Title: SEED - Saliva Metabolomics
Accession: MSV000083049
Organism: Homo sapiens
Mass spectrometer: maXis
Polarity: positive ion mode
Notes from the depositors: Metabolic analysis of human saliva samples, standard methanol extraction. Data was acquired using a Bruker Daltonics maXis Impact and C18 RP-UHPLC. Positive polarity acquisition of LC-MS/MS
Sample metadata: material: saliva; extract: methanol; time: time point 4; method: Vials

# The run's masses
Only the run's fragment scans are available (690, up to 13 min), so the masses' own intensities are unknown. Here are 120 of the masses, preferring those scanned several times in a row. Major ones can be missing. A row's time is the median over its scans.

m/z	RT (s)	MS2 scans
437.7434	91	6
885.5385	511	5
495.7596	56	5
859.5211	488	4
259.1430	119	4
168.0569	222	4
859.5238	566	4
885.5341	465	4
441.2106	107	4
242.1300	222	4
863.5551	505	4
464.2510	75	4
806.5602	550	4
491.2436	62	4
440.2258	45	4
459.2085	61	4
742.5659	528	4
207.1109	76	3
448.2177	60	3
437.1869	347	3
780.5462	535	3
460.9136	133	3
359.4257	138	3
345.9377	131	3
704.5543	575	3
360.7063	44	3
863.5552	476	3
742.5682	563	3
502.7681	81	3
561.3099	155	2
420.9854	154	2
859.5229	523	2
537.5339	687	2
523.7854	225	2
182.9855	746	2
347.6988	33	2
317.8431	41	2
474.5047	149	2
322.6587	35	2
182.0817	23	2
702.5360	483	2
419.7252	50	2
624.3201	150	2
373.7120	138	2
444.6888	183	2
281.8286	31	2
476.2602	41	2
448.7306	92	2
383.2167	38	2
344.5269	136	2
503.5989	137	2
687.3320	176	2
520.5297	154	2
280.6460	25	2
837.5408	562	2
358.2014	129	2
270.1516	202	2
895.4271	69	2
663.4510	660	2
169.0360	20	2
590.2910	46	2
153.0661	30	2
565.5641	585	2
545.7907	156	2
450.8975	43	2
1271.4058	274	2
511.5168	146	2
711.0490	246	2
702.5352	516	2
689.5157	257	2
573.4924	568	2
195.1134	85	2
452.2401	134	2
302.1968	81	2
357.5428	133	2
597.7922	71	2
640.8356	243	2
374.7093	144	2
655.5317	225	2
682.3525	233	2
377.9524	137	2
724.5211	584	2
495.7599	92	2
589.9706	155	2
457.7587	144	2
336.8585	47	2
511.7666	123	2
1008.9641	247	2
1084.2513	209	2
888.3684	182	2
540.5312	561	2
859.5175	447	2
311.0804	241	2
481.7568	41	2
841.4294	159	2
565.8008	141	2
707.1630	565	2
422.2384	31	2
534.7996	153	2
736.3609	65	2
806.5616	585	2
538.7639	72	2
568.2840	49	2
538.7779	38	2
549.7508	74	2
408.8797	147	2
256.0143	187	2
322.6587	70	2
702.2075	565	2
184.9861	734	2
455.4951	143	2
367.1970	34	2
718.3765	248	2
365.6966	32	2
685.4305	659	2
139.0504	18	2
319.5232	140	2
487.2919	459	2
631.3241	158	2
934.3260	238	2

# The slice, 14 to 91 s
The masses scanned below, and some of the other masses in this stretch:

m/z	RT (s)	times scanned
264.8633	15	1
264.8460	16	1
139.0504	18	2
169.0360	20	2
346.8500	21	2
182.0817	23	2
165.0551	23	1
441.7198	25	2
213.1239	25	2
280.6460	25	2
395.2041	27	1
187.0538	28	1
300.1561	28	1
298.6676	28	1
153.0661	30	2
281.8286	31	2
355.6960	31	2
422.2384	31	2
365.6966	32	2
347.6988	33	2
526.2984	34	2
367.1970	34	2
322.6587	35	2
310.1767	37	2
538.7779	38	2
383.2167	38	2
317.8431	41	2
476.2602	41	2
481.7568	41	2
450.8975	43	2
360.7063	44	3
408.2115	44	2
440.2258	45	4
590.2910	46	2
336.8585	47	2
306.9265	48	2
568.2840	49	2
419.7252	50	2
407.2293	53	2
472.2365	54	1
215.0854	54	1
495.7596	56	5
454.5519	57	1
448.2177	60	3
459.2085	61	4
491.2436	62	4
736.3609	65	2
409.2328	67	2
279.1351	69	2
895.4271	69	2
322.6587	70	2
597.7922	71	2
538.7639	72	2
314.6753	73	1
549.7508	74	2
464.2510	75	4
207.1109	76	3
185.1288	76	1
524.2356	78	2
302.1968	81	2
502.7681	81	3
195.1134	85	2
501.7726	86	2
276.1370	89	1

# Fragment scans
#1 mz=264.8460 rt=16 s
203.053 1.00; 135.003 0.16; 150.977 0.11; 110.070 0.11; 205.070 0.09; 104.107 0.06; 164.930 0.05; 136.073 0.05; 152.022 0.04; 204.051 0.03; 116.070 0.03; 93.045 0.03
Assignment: Reads as inorganic or metal-containing ion. This scan alone may not settle the call.

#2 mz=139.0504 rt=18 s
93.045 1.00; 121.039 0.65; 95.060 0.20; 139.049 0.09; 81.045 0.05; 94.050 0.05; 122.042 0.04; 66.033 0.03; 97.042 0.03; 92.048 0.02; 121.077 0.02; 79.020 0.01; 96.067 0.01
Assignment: Likely Urocanic acid, O=C(O)C=Cc1cnc[nH]1 (C6H6N2O2, [M+H]+). Likely class: Azoles.
Possible structures for C6H6N2O2 [M+H]+ (probability):
  Urocanic acid, O=C(O)C=Cc1cnc[nH]1, p=0.88
  other, p=0.12
Peak assignments:
  m/z 81.045 C4H5N2+
  m/z 93.045 C5H5N2+
  m/z 95.060 C5H7N2+
  m/z 121.039 C6H5N2O+
  m/z 139.049 precursor

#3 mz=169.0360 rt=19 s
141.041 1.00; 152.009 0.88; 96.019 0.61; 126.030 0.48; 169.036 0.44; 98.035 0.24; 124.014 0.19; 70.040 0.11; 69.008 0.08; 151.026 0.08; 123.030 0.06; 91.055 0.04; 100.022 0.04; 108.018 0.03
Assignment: Likely Uric acid, O=c1[nH]c(=O)c2[nH]c(O)nc2[nH]1 (C5H4N4O3, [M+H]+). Likely class: Imidazopyrimidines.
Possible structures for C5H4N4O3 [M+H]+ (probability):
  Uric acid, O=c1[nH]c(=O)c2[nH]c(O)nc2[nH]1, p=0.86
  2,4-dihydro-1H-pyrazolo[4,3-d]pyrimidine-3,5,7-trione, O=c1[nH]c(=O)c2[nH][nH]c(=O)c2[nH]1, p=0.04
  other, p=0.10
Peak assignments:
  m/z 69.008 C2HN2O+
  m/z 96.019 C3H2N3O+
  m/z 98.035 C3H4N3O+
  m/z 123.030 C4H3N4O+
  m/z 124.014 C4H2N3O2+
  m/z 126.030 C4H4N3O2+
  m/z 141.041 C4H5N4O2+
  m/z 151.026 C5H3N4O2+
  m/z 169.036 precursor

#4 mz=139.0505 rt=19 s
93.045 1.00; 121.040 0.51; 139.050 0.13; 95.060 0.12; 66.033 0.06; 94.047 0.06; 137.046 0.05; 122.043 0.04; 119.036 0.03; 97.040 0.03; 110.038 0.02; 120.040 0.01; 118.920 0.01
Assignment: Likely Urocanic acid, O=C(O)C=Cc1cnc[nH]1 (C6H6N2O2, [M+H]+). Likely class: Azoles.
Possible structures for C6H6N2O2 [M+H]+ (probability):
  Urocanic acid, O=C(O)C=Cc1cnc[nH]1, p=0.88
  other, p=0.12
Peak assignments:
  m/z 66.033 C4H4N+
  m/z 93.045 C5H5N2+
  m/z 95.060 C5H7N2+
  m/z 121.040 C6H5N2O+

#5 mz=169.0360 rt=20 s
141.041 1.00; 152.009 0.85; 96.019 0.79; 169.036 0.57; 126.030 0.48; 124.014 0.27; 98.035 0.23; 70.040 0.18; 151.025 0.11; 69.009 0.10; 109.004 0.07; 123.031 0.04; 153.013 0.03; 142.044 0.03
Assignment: Likely Uric acid, O=c1[nH]c(=O)c2[nH]c(O)nc2[nH]1 (C5H4N4O3, [M+H]+). Likely class: Imidazopyrimidines.
Possible structures for C5H4N4O3 [M+H]+ (probability):
  Uric acid, O=c1[nH]c(=O)c2[nH]c(O)nc2[nH]1, p=0.86
  2,4-dihydro-1H-pyrazolo[4,3-d]pyrimidine-3,5,7-trione, O=c1[nH]c(=O)c2[nH][nH]c(=O)c2[nH]1, p=0.04
  other, p=0.10
Peak assignments:
  m/z 69.009 C2HN2O+
  m/z 96.019 C3H2N3O+
  m/z 98.035 C3H4N3O+
  m/z 109.004 C4HN2O2+
  m/z 124.014 C4H2N3O2+
  m/z 126.030 C4H4N3O2+
  m/z 141.041 C4H5N4O2+
  m/z 151.025 C5H3N4O2+
  m/z 169.036 precursor

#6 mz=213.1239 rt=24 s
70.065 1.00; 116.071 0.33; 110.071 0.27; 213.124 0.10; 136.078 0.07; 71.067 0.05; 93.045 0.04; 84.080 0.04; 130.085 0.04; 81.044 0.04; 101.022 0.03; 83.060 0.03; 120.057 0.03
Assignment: [M+H]+ of C10H16N2O3; a weak lead is Pro-Pro, O=C(O)C1CCCN1C(=O)C1CCCN1 or something close to it. Likely class: Carboxylic acids and derivatives.
Peak assignments:
  m/z 70.065 C4H8N+
  m/z 84.080 C5H10N+
  m/z 93.045 C5H5N2+
  m/z 116.071 C5H10NO2+
  m/z 213.124 precursor

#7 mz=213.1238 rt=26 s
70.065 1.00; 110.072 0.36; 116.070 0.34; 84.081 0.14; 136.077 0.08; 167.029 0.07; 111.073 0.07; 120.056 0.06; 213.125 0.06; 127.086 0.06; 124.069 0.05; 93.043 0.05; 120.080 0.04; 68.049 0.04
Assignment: [M+H]+ of C10H16N2O3; a weak lead is Pro-Pro, O=C(O)C1CCCN1C(=O)C1CCCN1 or something close to it. Likely class: Carboxylic acids and derivatives.
Peak assignments:
  m/z 68.049 C4H6N+
  m/z 70.065 C4H8N+
  m/z 84.081 C5H10N+
  m/z 116.070 C5H10NO2+
  m/z 120.080 C8H10N+
  m/z 127.086 C6H11N2O+
  m/z 136.077 C8H10NO+
  m/z 213.125 precursor

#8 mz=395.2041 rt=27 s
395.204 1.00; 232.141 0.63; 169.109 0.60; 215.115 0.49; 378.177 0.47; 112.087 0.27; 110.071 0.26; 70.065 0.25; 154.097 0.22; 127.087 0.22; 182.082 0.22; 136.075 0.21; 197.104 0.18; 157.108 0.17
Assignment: [M+H]+ of C17H26N6O5; a weak lead is Arg-Gly-Tyr, NC(N)=NCCCC(N)C(=O)NCC(=O)NC(Cc1ccc(O)cc1)C(=O)O or something close to it.
Peak assignments:
  m/z 70.065 C4H8N+
  m/z 110.071 C5H8N3+
  m/z 112.087 C5H10N3+
  m/z 127.087 C6H11N2O+
  m/z 136.075 C8H10NO+
  m/z 154.097 C7H12N3O+
  m/z 157.108 C6H13N4O+
  m/z 169.109 C7H13N4O+
  m/z 182.082 C9H12NO3+
  m/z 197.104 C8H13N4O2+
  m/z 215.115 C8H15N4O3+
  m/z 232.141 C8H18N5O3+
  m/z 378.177 C17H24N5O5+
  m/z 395.204 precursor

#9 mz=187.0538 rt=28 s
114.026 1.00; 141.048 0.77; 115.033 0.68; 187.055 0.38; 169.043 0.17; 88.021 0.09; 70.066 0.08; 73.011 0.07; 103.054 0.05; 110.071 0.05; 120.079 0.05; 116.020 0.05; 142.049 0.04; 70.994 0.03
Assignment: Likely formula C7H10N2O2S ([M+H]+, ion C7H11N2O2S+).
Peak assignments:
  m/z 70.066 C4H8N+
  m/z 73.011 C3H5S+
  m/z 88.021 C3H6NS+
  m/z 115.033 C4H7N2S+
  m/z 141.048 C6H9N2S+
  m/z 169.043 C7H9N2OS+
  m/z 187.055 precursor

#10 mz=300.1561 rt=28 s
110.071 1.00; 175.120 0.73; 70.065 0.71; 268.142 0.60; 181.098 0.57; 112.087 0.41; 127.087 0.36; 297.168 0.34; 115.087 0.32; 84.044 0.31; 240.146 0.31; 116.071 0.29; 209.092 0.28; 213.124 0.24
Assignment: [M+H]+ of C13H21N3O5; a weak lead is Ser-Pro-Pro, NC(CO)C(=O)N1CCCC1C(=O)N1CCCC1C(=O)O or something close to it. This scan alone may not settle the call.
Peak assignments:
  m/z 70.065 C4H8N+
  m/z 84.044 C4H6NO+
  m/z 110.071 C5H8N3+
  m/z 112.087 C5H10N3+
  m/z 115.087 C5H11N2O+
  m/z 116.071 C5H10NO2+
  m/z 127.087 C6H11N2O+
  m/z 181.098 C9H13N2O2+
  m/z 209.092 C10H13N2O3+
  m/z 213.124 C10H17N2O3+

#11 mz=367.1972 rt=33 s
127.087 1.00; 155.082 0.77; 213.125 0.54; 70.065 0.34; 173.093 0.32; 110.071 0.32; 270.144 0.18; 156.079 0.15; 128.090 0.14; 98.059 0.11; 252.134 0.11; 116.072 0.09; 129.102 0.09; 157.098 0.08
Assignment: [M+H]+ of C17H26N4O5; a weak lead is NCC(=O)N1CCCC1C(=O)N1CCCC1C(=O)N1CCCC1C(=O)O or something close to it. Likely class: Polypeptides.
Peak assignments:
  m/z 70.065 C4H8N+
  m/z 98.059 C5H8NO+
  m/z 110.071 C5H8N3+
  m/z 116.072 C5H10NO2+
  m/z 127.087 C6H11N2O+
  m/z 155.082 C7H11N2O2+
  m/z 157.098 C7H13N2O2+
  m/z 173.093 C7H13N2O3+
  m/z 213.125 C10H17N2O3+
  m/z 252.134 C12H18N3O3+
  m/z 270.144 C12H20N3O4+

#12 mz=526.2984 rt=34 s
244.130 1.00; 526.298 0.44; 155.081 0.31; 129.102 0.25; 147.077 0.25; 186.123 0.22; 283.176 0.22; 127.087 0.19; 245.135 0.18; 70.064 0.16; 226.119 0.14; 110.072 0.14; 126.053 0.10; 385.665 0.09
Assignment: Likely formula C23H39N7O7 ([M+H]+, ion C23H40N7O7+).
Possible structures for C23H39N7O7 [M+H]+ (probability):
  NCCCCC(N)C(=O)NCC(=O)N1CCCC1C(=O)N1CCCC1C(=O)NC(CCC(N)=O)C(=O)O (in silico), p=0.11
  NCCCCC(NC(=O)C1CCCN1C(=O)CN)C(=O)N1CCCC1C(=O)NC(CCC(N)=O)C(=O)O (in silico), p=0.05
  NCCCCC(NC(=O)CN)C(=O)N1CCCC1C(=O)N1CCCC1C(=O)NC(CCC(N)=O)C(=O)O (in silico), p=0.03
  other, p=0.81
Peak assignments:
  m/z 70.064 C4H8N+
  m/z 110.072 C5H8N3+
  m/z 127.087 C6H11N2O+
  m/z 147.077 C5H11N2O3+
  m/z 155.081 C7H11N2O2+
  m/z 186.123 C8H16N3O2+
  m/z 526.298 precursor

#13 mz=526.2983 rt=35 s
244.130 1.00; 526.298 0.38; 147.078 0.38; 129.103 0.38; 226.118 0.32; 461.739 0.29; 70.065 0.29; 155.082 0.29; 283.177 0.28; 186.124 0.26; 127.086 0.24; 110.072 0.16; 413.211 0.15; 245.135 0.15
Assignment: Likely formula C23H39N7O7 ([M+H]+, ion C23H40N7O7+). This scan alone may not settle the call.
Possible structures for C23H39N7O7 [M+H]+ (probability):
  NCCCCC(N)C(=O)NCC(=O)N1CCCC1C(=O)N1CCCC1C(=O)NC(CCC(N)=O)C(=O)O (in silico), p=0.08
  NCCCCC(NC(=O)C1CCCN1C(=O)CN)C(=O)N1CCCC1C(=O)NC(CCC(N)=O)C(=O)O (in silico), p=0.04
  other, p=0.88
Peak assignments:
  m/z 70.065 C4H8N+
  m/z 110.072 C5H8N3+
  m/z 127.086 C6H11N2O+
  m/z 147.078 C5H11N2O3+
  m/z 155.082 C7H11N2O2+
  m/z 186.124 C8H16N3O2+
  m/z 413.211 C17H29N6O6+
  m/z 526.298 precursor

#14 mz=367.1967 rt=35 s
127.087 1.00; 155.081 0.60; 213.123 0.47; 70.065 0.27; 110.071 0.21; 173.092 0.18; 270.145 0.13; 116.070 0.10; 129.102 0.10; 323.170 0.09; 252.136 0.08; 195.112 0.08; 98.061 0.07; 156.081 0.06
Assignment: [M+H]+ of C17H26N4O5; a weak lead is NCC(=O)N1CCCC1C(=O)N1CCCC1C(=O)N1CCCC1C(=O)O or something close to it. Likely class: Polypeptides.
Peak assignments:
  m/z 70.065 C4H8N+
  m/z 98.061 C5H8NO+
  m/z 110.071 C5H8N3+
  m/z 116.070 C5H10NO2+
  m/z 127.087 C6H11N2O+
  m/z 155.081 C7H11N2O2+
  m/z 156.081 C11H10N+
  m/z 173.092 C7H13N2O3+
  m/z 195.112 C10H15N2O2+
  m/z 213.123 C10H17N2O3+
  m/z 252.136 C12H18N3O3+
  m/z 270.145 C12H20N3O4+
  m/z 323.170 C15H23N4O4+

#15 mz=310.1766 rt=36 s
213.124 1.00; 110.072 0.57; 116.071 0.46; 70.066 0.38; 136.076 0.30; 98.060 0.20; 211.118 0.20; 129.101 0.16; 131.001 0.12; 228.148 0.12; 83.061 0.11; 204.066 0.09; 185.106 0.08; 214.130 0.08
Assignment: [M+H]+ of C15H23N3O4; a weak lead is Pro-Pro-Pro, O=C(O)C1CCCN1C(=O)C1CCCN1C(=O)C1CCCN1 or something close to it.
Peak assignments:
  m/z 70.066 C4H8N+
  m/z 83.061 C4H7N2+
  m/z 98.060 C5H8NO+
  m/z 110.072 C5H8N3+
  m/z 116.071 C5H10NO2+
  m/z 136.076 C8H10NO+
  m/z 185.106 C12H13N2+
  m/z 213.124 C10H17N2O3+
  m/z 228.148 C14H18N3+

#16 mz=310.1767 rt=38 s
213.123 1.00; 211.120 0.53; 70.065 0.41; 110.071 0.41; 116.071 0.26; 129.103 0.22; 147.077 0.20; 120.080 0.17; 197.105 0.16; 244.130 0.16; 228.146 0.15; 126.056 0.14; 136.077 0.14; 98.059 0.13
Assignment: [M+H]+ of C15H23N3O4; a weak lead is Pro-Pro-Pro, O=C(O)C1CCCN1C(=O)C1CCCN1C(=O)C1CCCN1 or something close to it.
Peak assignments:
  m/z 70.065 C4H8N+
  m/z 98.059 C5H8NO+
  m/z 110.071 C5H8N3+
  m/z 116.071 C5H10NO2+
  m/z 120.080 C8H10N+
  m/z 126.056 C6H8NO2+
  m/z 136.077 C8H10NO+
  m/z 147.077 C5H11N2O3+
  m/z 213.123 C10H17N2O3+
  m/z 244.130 C10H18N3O4+

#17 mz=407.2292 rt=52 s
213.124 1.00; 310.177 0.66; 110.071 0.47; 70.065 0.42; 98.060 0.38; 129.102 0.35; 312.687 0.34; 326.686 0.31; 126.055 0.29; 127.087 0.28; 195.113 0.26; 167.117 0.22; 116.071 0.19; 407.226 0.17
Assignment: Likely formula C20H30N4O5 ([M+H]+, ion C20H31N4O5+). This scan alone may not settle the call.
Possible structures for C20H30N4O5 [M+H]+ (probability):
  O=C(O)C1CCCN1C(=O)C1CCCN1C(=O)C1CCCN1C(=O)C1CCCN1 (in silico), p=0.18
  O=C(OC(=O)C1CCCN1C(=O)C1CCCN1)C1CCCN1C(=O)C1CCCN1, p=0.03
  other, p=0.79
Peak assignments:
  m/z 70.065 C4H8N+
  m/z 98.060 C5H8NO+
  m/z 110.071 C5H8N3+
  m/z 116.071 C5H10NO2+
  m/z 126.055 C6H8NO2+
  m/z 127.087 C6H11N2O+
  m/z 167.117 C9H15N2O+
  m/z 195.113 C10H15N2O2+
  m/z 213.124 C10H17N2O3+
  m/z 310.177 C15H24N3O4+
  m/z 407.226 precursor

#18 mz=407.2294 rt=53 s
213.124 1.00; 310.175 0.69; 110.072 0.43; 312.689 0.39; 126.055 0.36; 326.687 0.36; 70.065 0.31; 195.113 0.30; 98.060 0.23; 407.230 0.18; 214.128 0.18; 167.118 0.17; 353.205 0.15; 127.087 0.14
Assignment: Likely formula C20H30N4O5 ([M+H]+, ion C20H31N4O5+). This scan alone may not settle the call.
Possible structures for C20H30N4O5 [M+H]+ (probability):
  O=C(O)C1CCCN1C(=O)C1CCCN1C(=O)C1CCCN1C(=O)C1CCCN1 (in silico), p=0.18
  O=C(OC(=O)C1CCCN1C(=O)C1CCCN1)C1CCCN1C(=O)C1CCCN1, p=0.03
  other, p=0.79
Peak assignments:
  m/z 70.065 C4H8N+
  m/z 98.060 C5H8NO+
  m/z 110.072 C5H8N3+
  m/z 126.055 C6H8NO2+
  m/z 127.087 C6H11N2O+
  m/z 167.118 C9H15N2O+
  m/z 195.113 C10H15N2O2+
  m/z 213.124 C10H17N2O3+
  m/z 310.175 C15H24N3O4+
  m/z 353.205 C18H29N2O5+
  m/z 407.230 precursor

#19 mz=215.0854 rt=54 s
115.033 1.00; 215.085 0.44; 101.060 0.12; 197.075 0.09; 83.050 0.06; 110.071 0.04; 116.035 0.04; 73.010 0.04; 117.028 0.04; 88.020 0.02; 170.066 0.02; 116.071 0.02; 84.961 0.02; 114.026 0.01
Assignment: Likely formula C9H14N2O2S ([M+H]+, ion C9H15N2O2S+).
Possible structures for C9H14N2O2S [M+H]+ (probability):
  4-[(4-methyl-1,3-thiazol-2-yl)amino]pentanoic acid, Cc1csc(NC(C)CCC(=O)O)n1, p=0.17
  other, p=0.83
Peak assignments:
  m/z 83.050 C5H7O+
  m/z 101.060 C5H9O2+
  m/z 115.033 C4H7N2S+
  m/z 197.075 C9H13N2OS+
  m/z 215.085 precursor

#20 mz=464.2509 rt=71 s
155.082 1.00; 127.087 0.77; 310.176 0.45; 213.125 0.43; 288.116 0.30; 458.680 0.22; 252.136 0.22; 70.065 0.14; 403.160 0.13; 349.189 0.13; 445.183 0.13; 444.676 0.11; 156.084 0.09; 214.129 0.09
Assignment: [M+H]+ of C22H33N5O6; probably NCC(=O)N1CCCC1C(=O)N1CCCC1C(=O)N1CCCC1C(=O)N1CCCC1C(=O)O or a near isomer. Likely class: Polypeptides.
Peak assignments:
  m/z 70.065 C4H8N+
  m/z 127.087 C6H11N2O+
  m/z 155.082 C7H11N2O2+
  m/z 288.116 C11H18N3O6+
  m/z 310.176 C15H24N3O4+
  m/z 349.189 C17H25N4O4+

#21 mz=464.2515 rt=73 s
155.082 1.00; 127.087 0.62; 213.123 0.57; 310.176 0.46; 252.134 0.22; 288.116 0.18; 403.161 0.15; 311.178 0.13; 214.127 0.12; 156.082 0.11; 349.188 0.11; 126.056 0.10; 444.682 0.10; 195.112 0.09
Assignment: [M+H]+ of C22H33N5O6; probably NCC(=O)N1CCCC1C(=O)N1CCCC1C(=O)N1CCCC1C(=O)N1CCCC1C(=O)O or a near isomer. Likely class: Polypeptides.
Peak assignments:
  m/z 126.056 C6H8NO2+
  m/z 127.087 C6H11N2O+
  m/z 155.082 C7H11N2O2+
  m/z 195.112 C10H15N2O2+
  m/z 213.123 C10H17N2O3+
  m/z 252.134 C12H18N3O3+
  m/z 288.116 C11H18N3O6+
  m/z 310.176 C15H24N3O4+
  m/z 349.188 C17H25N4O4+

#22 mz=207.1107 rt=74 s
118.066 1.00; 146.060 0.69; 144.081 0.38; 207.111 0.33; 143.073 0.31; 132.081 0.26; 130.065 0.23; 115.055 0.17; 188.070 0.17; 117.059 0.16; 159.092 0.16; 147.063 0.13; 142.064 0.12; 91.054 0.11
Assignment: Likely N-[3-(2-oxopyrrolidin-1-yl)propyl]acetamide, CC(=O)NCCCN1CCCC1=O (C9H16N2O2, [M+Na]+). Another ion of the same compound would help confirm this.
Peak assignments:
  m/z 91.054 C7H7+
  m/z 115.055 C9H7+
  m/z 118.066 C8H8N+
  m/z 130.065 C9H8N+
  m/z 132.081 C9H10N+
  m/z 207.111 precursor

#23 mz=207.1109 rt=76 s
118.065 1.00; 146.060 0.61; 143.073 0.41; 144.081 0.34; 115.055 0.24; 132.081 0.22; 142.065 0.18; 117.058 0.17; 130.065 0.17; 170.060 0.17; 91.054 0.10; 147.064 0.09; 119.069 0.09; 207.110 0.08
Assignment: Likely N-[3-(2-oxopyrrolidin-1-yl)propyl]acetamide, CC(=O)NCCCN1CCCC1=O (C9H16N2O2, [M+Na]+). Another ion of the same compound would help confirm this.
Peak assignments:
  m/z 91.054 C7H7+
  m/z 115.055 C9H7+
  m/z 118.065 C8H8N+
  m/z 130.065 C9H8N+
  m/z 132.081 C9H10N+
  m/z 207.110 precursor

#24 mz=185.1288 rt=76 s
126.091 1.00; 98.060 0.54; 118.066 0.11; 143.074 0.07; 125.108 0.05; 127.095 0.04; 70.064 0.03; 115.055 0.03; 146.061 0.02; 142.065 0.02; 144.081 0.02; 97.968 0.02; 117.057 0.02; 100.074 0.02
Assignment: Elutes with scan 22, and the two masses fit one molecule, C9H16N2O2, as [M+Na]+ there and [M+H]+ here. Likely N-[3-(2-oxopyrrolidin-1-yl)propyl]acetamide, CC(=O)NCCCN1CCCC1=O (C9H16N2O2, [M+H]+). Likely class: Pyrrolidines.
Possible structures for C9H16N2O2 [M+H]+ (probability):
  N-[3-(2-oxopyrrolidin-1-yl)propyl]acetamide, CC(=O)NCCCN1CCCC1=O, p=0.78
  other, p=0.22
Peak assignments:
  m/z 98.060 C5H8NO+
  m/z 118.066 C8H8N+
  m/z 125.108 C7H13N2+
  m/z 126.091 C7H12NO+ (*CCCN1CCCC1=O)

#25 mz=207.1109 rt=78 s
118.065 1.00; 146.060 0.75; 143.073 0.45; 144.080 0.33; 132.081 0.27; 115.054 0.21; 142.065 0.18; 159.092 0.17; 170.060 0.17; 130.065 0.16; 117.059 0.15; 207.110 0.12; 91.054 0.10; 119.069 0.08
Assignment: Likely N-[3-(2-oxopyrrolidin-1-yl)propyl]acetamide, CC(=O)NCCCN1CCCC1=O (C9H16N2O2, [M+Na]+). Another ion of the same compound would help confirm this.
Peak assignments:
  m/z 91.054 C7H7+
  m/z 115.054 C9H7+
  m/z 118.065 C8H8N+
  m/z 130.065 C9H8N+
  m/z 132.081 C9H10N+
  m/z 207.110 precursor

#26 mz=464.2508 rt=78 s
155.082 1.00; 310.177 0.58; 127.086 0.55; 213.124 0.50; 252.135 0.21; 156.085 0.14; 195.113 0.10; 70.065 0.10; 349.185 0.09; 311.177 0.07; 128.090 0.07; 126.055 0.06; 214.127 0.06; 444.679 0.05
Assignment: [M+H]+ of C22H33N5O6; probably NCC(=O)N1CCCC1C(=O)N1CCCC1C(=O)N1CCCC1C(=O)N1CCCC1C(=O)O or a near isomer. Likely class: Polypeptides.
Peak assignments:
  m/z 70.065 C4H8N+
  m/z 126.055 C6H8NO2+
  m/z 127.086 C6H11N2O+
  m/z 155.082 C7H11N2O2+
  m/z 195.113 C10H15N2O2+
  m/z 213.124 C10H17N2O3+
  m/z 252.135 C12H18N3O3+
  m/z 311.177 C19H23N2O2+
  m/z 349.185 C17H25N4O4+

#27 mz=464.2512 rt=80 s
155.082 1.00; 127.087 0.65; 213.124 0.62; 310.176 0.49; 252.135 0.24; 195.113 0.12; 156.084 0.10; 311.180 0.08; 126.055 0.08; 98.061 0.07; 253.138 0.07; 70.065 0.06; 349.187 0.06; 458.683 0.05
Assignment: [M+H]+ of C22H33N5O6; probably NCC(=O)N1CCCC1C(=O)N1CCCC1C(=O)N1CCCC1C(=O)N1CCCC1C(=O)O or a near isomer. Likely class: Polypeptides.
Peak assignments:
  m/z 70.065 C4H8N+
  m/z 98.061 C5H8NO+
  m/z 126.055 C6H8NO2+
  m/z 127.087 C6H11N2O+
  m/z 155.082 C7H11N2O2+
  m/z 195.113 C10H15N2O2+
  m/z 213.124 C10H17N2O3+
  m/z 310.176 C15H24N3O4+
  m/z 349.187 C17H25N4O4+

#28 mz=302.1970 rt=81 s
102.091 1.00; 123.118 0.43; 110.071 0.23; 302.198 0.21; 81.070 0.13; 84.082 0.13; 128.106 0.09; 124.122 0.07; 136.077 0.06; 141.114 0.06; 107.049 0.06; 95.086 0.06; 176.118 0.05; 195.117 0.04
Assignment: [M+H]+ of C15H27NO5; best candidate, uncertain: CC1(C)CC(OC(=O)CCC(=O)O)CC(C)(C)N1CCO.
Possible structures for C15H27NO5 [M+H]+ (probability):
  CC1(C)CC(OC(=O)CCC(=O)O)CC(C)(C)N1CCO, p=0.62
  CC1(C)CC(O)CC(C)(C)N1CCOC(=O)CCC(=O)O, p=0.05
  CCON1C(C)(C)CC(OC(=O)CCC(=O)O)CC1(C)C, p=0.04
  CC(O)N1C(C)(C)CC(OC(=O)CCC(=O)O)CC1(C)C, p=0.03
  other, p=0.26
Peak assignments:
  m/z 81.070 C6H9+
  m/z 84.082 C5H10N+
  m/z 95.086 C7H11+
  m/z 102.091 C5H12NO+
  m/z 107.049 C7H7O+
  m/z 123.118 C9H15+
  m/z 128.106 C7H14NO+
  m/z 136.077 C8H10NO+
  m/z 302.198 precursor

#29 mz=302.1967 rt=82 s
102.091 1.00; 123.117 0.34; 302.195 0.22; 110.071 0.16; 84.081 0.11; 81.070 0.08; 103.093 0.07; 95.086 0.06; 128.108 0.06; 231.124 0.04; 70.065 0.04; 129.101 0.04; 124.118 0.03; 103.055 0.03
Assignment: [M+H]+ of C15H27NO5; best candidate, uncertain: CC1(C)CC(OC(=O)CCC(=O)O)CC(C)(C)N1CCO. This scan alone may not settle the call.
Possible structures for C15H27NO5 [M+H]+ (probability):
  CC1(C)CC(OC(=O)CCC(=O)O)CC(C)(C)N1CCO, p=0.59
  CC1(C)CC(O)CC(C)(C)N1CCOC(=O)CCC(=O)O, p=0.04
  CCON1C(C)(C)CC(OC(=O)CCC(=O)O)CC1(C)C, p=0.03
  CC(O)N1C(C)(C)CC(OC(=O)CCC(=O)O)CC1(C)C, p=0.03
  other, p=0.31
Peak assignments:
  m/z 81.070 C6H9+
  m/z 84.081 C5H10N+
  m/z 95.086 C7H11+
  m/z 102.091 C5H12NO+
  m/z 123.117 C9H15+
  m/z 128.108 C7H14NO+
  m/z 231.124 C11H19O5+
  m/z 302.195 precursor

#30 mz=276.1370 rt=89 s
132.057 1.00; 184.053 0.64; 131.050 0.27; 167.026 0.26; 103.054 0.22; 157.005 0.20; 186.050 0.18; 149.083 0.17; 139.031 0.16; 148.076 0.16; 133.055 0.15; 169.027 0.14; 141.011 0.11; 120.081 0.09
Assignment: Reads as calcium adduct ion (CaC10H24N2O4+).

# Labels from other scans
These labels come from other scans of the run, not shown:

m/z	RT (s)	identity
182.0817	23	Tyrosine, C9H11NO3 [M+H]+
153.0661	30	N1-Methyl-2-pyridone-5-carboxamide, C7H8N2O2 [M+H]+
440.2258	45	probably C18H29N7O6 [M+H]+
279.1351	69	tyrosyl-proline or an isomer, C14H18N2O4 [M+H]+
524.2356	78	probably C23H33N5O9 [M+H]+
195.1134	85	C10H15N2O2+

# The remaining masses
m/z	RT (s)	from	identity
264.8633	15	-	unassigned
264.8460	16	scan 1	probably an inorganic or metal-containing ion
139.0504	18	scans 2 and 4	likely Urocanic acid, C6H6N2O2 [M+H]+
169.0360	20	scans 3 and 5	likely Uric acid, C5H4N4O3 [M+H]+
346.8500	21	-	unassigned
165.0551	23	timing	probably [M+H-NH3]+ of the molecule that gives 182.0817 (Tyrosine)
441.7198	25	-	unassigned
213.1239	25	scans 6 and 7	tentatively Pro-Pro or an isomer, C10H16N2O3 [M+H]+
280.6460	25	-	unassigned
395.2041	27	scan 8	tentatively Arg-Gly-Tyr or an isomer, C17H26N6O5 [M+H]+
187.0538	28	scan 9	probably C7H10N2O2S [M+H]+
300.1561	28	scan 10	tentatively Ser-Pro-Pro or an isomer, C13H21N3O5 [M+H]+
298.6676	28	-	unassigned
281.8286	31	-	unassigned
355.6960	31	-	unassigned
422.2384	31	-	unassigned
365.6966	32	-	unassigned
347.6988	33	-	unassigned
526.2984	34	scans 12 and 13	probably C23H39N7O7 [M+H]+
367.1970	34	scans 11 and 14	tentatively NCC(=O)N1CCCC1C(=O)N1CCCC1C(=O)N1CCCC1C(=O)O or an isomer, C17H26N4O5 [M+H]+
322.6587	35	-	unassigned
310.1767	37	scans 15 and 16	tentatively Pro-Pro-Pro or an isomer, C15H23N3O4 [M+H]+
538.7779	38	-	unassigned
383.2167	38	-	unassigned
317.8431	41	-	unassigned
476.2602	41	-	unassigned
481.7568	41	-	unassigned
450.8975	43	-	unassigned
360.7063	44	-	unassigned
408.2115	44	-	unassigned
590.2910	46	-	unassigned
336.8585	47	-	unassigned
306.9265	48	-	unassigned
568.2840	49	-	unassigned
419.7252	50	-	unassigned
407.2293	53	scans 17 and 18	probably C20H30N4O5 [M+H]+
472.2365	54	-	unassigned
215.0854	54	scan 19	probably C9H14N2O2S [M+H]+
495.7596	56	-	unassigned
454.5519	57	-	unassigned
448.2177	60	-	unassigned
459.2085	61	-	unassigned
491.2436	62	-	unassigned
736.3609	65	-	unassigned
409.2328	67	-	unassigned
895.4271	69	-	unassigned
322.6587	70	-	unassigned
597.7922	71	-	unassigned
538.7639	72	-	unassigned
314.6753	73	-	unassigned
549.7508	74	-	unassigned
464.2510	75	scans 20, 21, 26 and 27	likely NCC(=O)N1CCCC1C(=O)N1CCCC1C(=O)N1CCCC1C(=O)N1CCCC1C(=O)O or an isomer, C22H33N5O6 [M+H]+
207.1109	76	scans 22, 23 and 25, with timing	probably [M+Na]+ of the molecule that gives 185.1288 (likely N-[3-(2-oxopyrrolidin-1-yl)propyl]acetamide)
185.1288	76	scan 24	likely N-[3-(2-oxopyrrolidin-1-yl)propyl]acetamide, C9H16N2O2 [M+H]+
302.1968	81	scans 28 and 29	tentatively CC1(C)CC(OC(=O)CCC(=O)O)CC(C)(C)N1CCO, C15H27NO5 [M+H]+, usually a lab contaminant
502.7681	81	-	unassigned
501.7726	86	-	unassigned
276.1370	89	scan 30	probably a calcium adduct ion

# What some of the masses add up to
- At 23 s, 2 masses probably come from one molecule, Tyrosine (C9H11NO3): 182.0817 [M+H]+ and 165.0551 [M+H-NH3]+.
- At 76 s, 2 masses probably come from one molecule, likely N-[3-(2-oxopyrrolidin-1-yl)propyl]acetamide (C9H16N2O2): 185.1288 [M+H]+ and 207.1109 [M+Na]+.